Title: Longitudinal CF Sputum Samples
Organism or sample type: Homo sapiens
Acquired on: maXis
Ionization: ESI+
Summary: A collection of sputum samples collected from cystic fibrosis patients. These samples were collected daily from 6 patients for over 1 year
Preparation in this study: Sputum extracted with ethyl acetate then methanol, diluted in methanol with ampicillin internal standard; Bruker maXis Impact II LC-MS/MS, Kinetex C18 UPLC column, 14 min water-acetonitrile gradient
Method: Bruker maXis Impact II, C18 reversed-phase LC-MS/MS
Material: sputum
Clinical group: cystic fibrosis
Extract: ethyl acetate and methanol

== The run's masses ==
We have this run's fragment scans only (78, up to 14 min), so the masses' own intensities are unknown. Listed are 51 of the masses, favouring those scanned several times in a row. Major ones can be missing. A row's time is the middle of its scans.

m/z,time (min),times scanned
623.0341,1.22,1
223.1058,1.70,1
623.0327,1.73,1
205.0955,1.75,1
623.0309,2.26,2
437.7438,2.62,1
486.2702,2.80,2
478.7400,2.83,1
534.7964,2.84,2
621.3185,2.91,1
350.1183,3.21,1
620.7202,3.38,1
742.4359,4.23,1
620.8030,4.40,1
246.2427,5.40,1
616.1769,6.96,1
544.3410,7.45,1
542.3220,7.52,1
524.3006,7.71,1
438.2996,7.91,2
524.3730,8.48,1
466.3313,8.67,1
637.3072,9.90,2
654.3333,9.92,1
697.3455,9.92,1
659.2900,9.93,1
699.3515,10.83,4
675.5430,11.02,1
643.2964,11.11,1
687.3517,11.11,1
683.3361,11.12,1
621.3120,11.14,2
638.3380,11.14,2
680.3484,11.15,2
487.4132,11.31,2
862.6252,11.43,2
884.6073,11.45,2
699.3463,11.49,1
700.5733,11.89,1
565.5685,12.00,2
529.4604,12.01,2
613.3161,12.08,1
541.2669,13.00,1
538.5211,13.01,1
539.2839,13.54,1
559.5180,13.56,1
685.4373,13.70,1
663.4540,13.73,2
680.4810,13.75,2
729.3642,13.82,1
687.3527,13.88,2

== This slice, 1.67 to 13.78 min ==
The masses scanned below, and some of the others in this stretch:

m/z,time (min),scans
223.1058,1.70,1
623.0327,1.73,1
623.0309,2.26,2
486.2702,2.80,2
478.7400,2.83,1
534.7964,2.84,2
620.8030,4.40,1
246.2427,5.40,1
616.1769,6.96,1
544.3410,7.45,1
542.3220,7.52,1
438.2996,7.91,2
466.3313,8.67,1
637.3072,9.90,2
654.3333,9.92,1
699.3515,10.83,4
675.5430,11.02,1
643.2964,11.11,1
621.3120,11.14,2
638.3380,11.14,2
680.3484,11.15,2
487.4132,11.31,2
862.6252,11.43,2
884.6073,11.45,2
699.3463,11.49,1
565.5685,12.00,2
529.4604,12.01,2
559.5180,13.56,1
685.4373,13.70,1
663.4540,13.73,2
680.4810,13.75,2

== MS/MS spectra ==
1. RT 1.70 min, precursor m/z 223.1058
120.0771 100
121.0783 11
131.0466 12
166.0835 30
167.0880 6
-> [M+H]+ of C11H14N2O3; probably Glycyl-phenylalanine, NCC(=O)NC(Cc1ccccc1)C(=O)O or a near isomer. Estimated probability 0.84. Likely class: Carboxylic acids and derivatives. This scan alone may not settle the call.

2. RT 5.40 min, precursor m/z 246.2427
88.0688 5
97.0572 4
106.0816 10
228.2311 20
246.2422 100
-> Likely formula C14H31NO2 ([M+H]+, ion C14H32NO2+). Estimated probability 0.74.
Peak assignments: 228.2311 C14H30NO+ loss of H2O | 246.2422 precursor

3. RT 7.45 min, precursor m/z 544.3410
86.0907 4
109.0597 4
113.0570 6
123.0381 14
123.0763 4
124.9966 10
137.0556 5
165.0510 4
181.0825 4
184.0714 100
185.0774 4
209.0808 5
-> Likely the lipid LPC 20:4 (C28H50NO7P, [M+H]+). This scan alone may not settle the call. Estimated probability 0.74.
Peak assignments: 184.0714 C5H15NO4P+ | 209.0808 C11H13O4+

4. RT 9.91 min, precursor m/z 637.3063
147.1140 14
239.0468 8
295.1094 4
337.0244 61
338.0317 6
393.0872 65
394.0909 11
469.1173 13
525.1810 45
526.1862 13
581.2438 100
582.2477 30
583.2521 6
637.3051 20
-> Best ion formula, uncertain: C33H51O8P2+. Estimated probability 0.58.
Ranked candidates for C33H50O8P2 [M+H]+: CC(C)(C)c1ccc(OP2(=O)OCC3(CO2)COP(=O)(Oc2ccc(C(C)(C)C)cc2C(C)(C)C)OC3)c(C(C)(C)C)c1 (47%) | something else (53%)
Peak assignments: 393.0872 C15H23O8P2+ | 469.1173 C21H27O8P2+ | 525.1810 C25H35O8P2+ | 581.2438 C29H43O8P2+ loss of C4H8 | 637.3051 precursor

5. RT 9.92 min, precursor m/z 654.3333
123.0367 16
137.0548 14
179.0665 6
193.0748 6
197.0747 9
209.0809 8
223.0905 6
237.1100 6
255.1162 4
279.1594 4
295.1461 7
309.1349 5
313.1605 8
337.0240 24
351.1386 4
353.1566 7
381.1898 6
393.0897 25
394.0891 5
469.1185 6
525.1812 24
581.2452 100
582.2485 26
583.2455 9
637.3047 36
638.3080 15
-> Best ion formula, uncertain: C33H54NO8P2+. This spectrum alone may not be enough to confirm it. Estimated probability 0.55.
Peak assignments: 209.0809 C11H13O4+ | 237.1100 C13H17O4+ | 279.1594 C16H23O4+ | 313.1605 C23H21O+ | 469.1185 C21H27O8P2+ | 525.1812 C25H35O8P2+ | 581.2452 C29H43O8P2+ loss of C4H11N | 637.3047 C33H51O8P2+ loss of NH3

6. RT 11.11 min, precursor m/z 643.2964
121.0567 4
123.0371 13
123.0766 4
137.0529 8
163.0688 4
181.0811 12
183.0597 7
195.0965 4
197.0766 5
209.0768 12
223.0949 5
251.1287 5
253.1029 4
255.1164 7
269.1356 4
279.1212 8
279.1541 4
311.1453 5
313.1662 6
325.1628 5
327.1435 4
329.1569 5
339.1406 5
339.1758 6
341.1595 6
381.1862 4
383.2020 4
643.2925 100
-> Best ion formula, uncertain: C33H50NaO7P2+. Another ion of the same compound would help confirm this.

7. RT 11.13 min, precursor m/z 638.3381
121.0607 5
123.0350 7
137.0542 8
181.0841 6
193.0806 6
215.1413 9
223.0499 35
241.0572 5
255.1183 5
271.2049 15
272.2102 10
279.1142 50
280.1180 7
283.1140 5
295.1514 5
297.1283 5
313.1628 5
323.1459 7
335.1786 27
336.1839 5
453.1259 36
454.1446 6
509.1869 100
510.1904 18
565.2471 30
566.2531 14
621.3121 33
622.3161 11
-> [M+NH4]+ of C33H50O7P2; best candidate, uncertain: CC(C)(C)c1ccc(OP2OCC3(CO2)COP(=O)(Oc2ccc(C(C)(C)C)cc2C(C)(C)C)OC3)c(C(C)(C)C)c1. Estimated probability 0.51.
Ranked candidates for C33H50O7P2 [M+NH4]+: CC(C)(C)c1ccc(OP2OCC3(CO2)COP(=O)(Oc2ccc(C(C)(C)C)cc2C(C)(C)C)OC3)c(C(C)(C)C)c1 (51%) | something else (49%)
Peak assignments: 215.1413 C15H19O+ | 271.2049 C19H27O+ | 297.1283 C22H17O+ | 509.1869 C25H35O7P2+ | 565.2471 C29H43O7P2+ loss of C4H11N | 621.3121 C33H51O7P2+ loss of NH3

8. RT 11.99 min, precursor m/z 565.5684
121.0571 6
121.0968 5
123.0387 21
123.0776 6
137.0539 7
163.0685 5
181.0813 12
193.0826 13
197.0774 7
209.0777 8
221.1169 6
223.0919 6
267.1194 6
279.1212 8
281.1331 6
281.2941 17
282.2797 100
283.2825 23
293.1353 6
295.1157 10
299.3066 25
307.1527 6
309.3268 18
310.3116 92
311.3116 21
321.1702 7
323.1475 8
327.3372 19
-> Best ion formula, uncertain: C36H73N2O2+. This scan alone may not settle the call. Estimated probability 0.77.
Ranked candidates for C36H72N2O2 [M+H]+: N-[2-(hexadecanoylamino)ethyl]octadecanamide, CCCCCCCCCCCCCCCCCC(=O)NCCNC(=O)CCCCCCCCCCCCCCC (25%) | N-[4-(hexadecanoylamino)butyl]hexadecanamide, CCCCCCCCCCCCCCCC(=O)NCCCCNC(=O)CCCCCCCCCCCCCCC (7%) | something else (68%)
Peak assignments: 121.0968 C4H13N2O2+ | 281.2941 C18H37N2+ | 282.2797 C18H36NO+ | 299.3066 C18H39N2O+ | 309.3268 C20H41N2+ | 310.3116 C20H40NO+ | 327.3372 C20H43N2O+

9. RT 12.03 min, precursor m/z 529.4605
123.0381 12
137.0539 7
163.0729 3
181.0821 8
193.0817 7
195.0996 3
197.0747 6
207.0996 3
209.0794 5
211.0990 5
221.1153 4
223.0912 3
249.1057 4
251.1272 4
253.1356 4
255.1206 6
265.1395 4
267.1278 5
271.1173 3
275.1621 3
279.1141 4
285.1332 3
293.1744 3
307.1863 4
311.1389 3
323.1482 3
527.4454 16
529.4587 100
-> Best ion formula, uncertain: C33H62NaO3+. Another ion of the same compound would help confirm this.

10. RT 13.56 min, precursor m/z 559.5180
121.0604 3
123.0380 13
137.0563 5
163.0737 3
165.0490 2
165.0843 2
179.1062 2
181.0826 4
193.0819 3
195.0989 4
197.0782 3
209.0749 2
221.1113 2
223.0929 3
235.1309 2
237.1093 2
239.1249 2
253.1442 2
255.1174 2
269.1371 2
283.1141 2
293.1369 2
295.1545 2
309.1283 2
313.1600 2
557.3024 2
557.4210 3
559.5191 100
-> Composition C34H68N2NaO2+; not identified further. Another ion of the same compound would help confirm this.

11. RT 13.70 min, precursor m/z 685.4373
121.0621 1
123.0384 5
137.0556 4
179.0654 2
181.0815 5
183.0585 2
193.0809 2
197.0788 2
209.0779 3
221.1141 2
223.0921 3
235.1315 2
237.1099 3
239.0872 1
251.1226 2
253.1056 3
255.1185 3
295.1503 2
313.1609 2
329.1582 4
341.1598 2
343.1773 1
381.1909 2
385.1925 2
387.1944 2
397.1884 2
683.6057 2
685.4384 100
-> Best ion formula, uncertain: C42H63NaO4P+. Another ion of the same compound would help confirm this.

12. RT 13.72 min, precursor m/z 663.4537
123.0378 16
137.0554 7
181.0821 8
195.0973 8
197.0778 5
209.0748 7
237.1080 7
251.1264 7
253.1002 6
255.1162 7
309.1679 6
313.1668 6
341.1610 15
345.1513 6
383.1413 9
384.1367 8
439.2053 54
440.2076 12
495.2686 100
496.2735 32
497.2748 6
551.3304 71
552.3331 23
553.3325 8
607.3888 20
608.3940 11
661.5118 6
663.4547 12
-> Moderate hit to Tris(2,4-di-tert-butylphenyl)phosphate, CC(C)(C)c1ccc(OP(=O)(Oc2ccc(C(C)(C)C)cc2C(C)(C)C)Oc2ccc(C(C)(C)C)cc2C(C)(C)C)c(C(C)(C)C)c1; C42H63O4P as [M+H]+. The formula is firmer than the structure. Class: Organic acids and derivatives > Organic phosphoric acids and derivatives.
Peak assignments: 383.1413 C22H24O4P+ | 439.2053 C26H32O4P+ | 495.2686 C30H40O4P+ | 551.3304 C34H48O4P+ | 607.3888 C38H56O4P+ loss of C4H8 | 663.4547 precursor

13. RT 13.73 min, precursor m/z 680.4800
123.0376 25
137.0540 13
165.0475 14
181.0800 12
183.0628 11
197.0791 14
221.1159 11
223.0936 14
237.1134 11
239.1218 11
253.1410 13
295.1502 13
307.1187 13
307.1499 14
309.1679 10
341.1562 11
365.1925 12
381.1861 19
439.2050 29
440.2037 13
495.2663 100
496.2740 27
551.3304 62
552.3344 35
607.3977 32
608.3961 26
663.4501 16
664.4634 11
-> Appears at about the same time as scan 12, and the two masses fit one molecule, C42H63O4P, as [M+H]+ there and [M+NH4]+ here. [M+NH4]+ of C42H63O4P; best candidate, uncertain: Tris(2,4-di-tert-butylphenyl)phosphate, CC(C)(C)c1ccc(OP(=O)(Oc2ccc(C(C)(C)C)cc2C(C)(C)C)Oc2ccc(C(C)(C)C)cc2C(C)(C)C)c(C(C)(C)C)c1. Estimated probability 0.69. Likely class: Organic phosphoric acids and derivatives. This scan alone may not settle the call.
Ranked candidates for C42H63O4P [M+NH4]+: Tris(2,4-di-tert-butylphenyl)phosphate, CC(C)(C)c1ccc(OP(=O)(Oc2ccc(C(C)(C)C)cc2C(C)(C)C)Oc2ccc(C(C)(C)C)cc2C(C)(C)C)c(C(C)(C)C)c1 (69%) | something else (31%)
Peak assignments: 307.1499 C24H19+ | 439.2050 C26H32O4P+ | 495.2663 C30H40O4P+ | 551.3304 C34H48O4P+ | 663.4501 C42H64O4P+ loss of NH3

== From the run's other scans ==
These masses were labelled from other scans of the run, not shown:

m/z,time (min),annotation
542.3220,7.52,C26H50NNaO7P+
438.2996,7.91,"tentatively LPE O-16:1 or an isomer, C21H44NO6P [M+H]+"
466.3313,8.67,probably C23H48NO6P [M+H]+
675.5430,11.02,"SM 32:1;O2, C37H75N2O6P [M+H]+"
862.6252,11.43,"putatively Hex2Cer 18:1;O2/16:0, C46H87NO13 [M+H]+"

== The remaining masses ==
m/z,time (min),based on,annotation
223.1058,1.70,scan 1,"likely Glycyl-phenylalanine or an isomer, C11H14N2O3 [M+H]+"
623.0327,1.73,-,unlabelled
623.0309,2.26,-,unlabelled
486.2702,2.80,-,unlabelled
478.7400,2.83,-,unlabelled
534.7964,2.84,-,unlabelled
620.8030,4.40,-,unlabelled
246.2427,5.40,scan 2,probably C14H31NO2 [M+H]+
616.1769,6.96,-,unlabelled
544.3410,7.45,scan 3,"likely LPC 20:4, C28H50NO7P [M+H]+"
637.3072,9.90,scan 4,tentatively C33H51O8P2+
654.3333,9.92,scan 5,tentatively C33H54NO8P2+
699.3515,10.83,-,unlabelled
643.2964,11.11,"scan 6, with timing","probably [M+Na]+ of the molecule that gives 638.3380 (C33H50O7P2), usually a lab contaminant"
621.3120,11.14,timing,"probably [M+H]+ of the molecule that gives 638.3380 (C33H50O7P2), usually a lab contaminant"
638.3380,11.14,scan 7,"tentatively CC(C)(C)c1ccc(OP2OCC3(CO2)COP(=O)(Oc2ccc(C(C)(C)C)cc2C(C)(C)C)OC3)c(C(C)(C)C)c1, C33H50O7P2 [M+NH4]+, usually a lab contaminant"
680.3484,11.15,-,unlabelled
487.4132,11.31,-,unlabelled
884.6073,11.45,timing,probably [M+Na]+ of the molecule that gives 862.6252 (putatively Hex2Cer 18:1;O2/16:0)
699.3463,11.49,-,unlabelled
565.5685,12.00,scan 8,tentatively C36H73N2O2+
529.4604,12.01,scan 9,tentatively C33H62NaO3+
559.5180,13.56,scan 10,probably C34H68N2NaO2+
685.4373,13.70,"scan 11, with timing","probably [M+Na]+ of the molecule that gives 663.4540 (tentatively Tris(2,4-di-tert-butylphenyl)phosphate or an isomer), usually a lab contaminant"
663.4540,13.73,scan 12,"tentatively Tris(2,4-di-tert-butylphenyl)phosphate or an isomer, C42H63O4P [M+H]+, usually a lab contaminant"
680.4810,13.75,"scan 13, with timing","probably [M+NH4]+ of the molecule that gives 663.4540 (tentatively Tris(2,4-di-tert-butylphenyl)phosphate or an isomer), usually a lab contaminant"

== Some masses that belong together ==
- At 11.14 min, 3 masses probably come from one molecule, tentatively CC(C)(C)c1ccc(OP2OCC3(CO2)COP(=O)(Oc2ccc(C(C)(C)C)cc2C(C)(C)C)OC3)c(C(C)(C)C)c1 (C33H50O7P2), usually a lab contaminant: 638.3380 [M+NH4]+, 621.3120 [M+H]+ and 643.2964 [M+Na]+.
- At 11.43 min, 2 masses probably come from one molecule, putatively Hex2Cer 18:1;O2/16:0 (C46H87NO13): 862.6252 [M+H]+ and 884.6073 [M+Na]+.
- At 13.73 min, 3 masses probably come from one molecule, tentatively Tris(2,4-di-tert-butylphenyl)phosphate or an isomer (C42H63O4P), usually a lab contaminant: 663.4540 [M+H]+, 685.4373 [M+Na]+ and 680.4810 [M+NH4]+.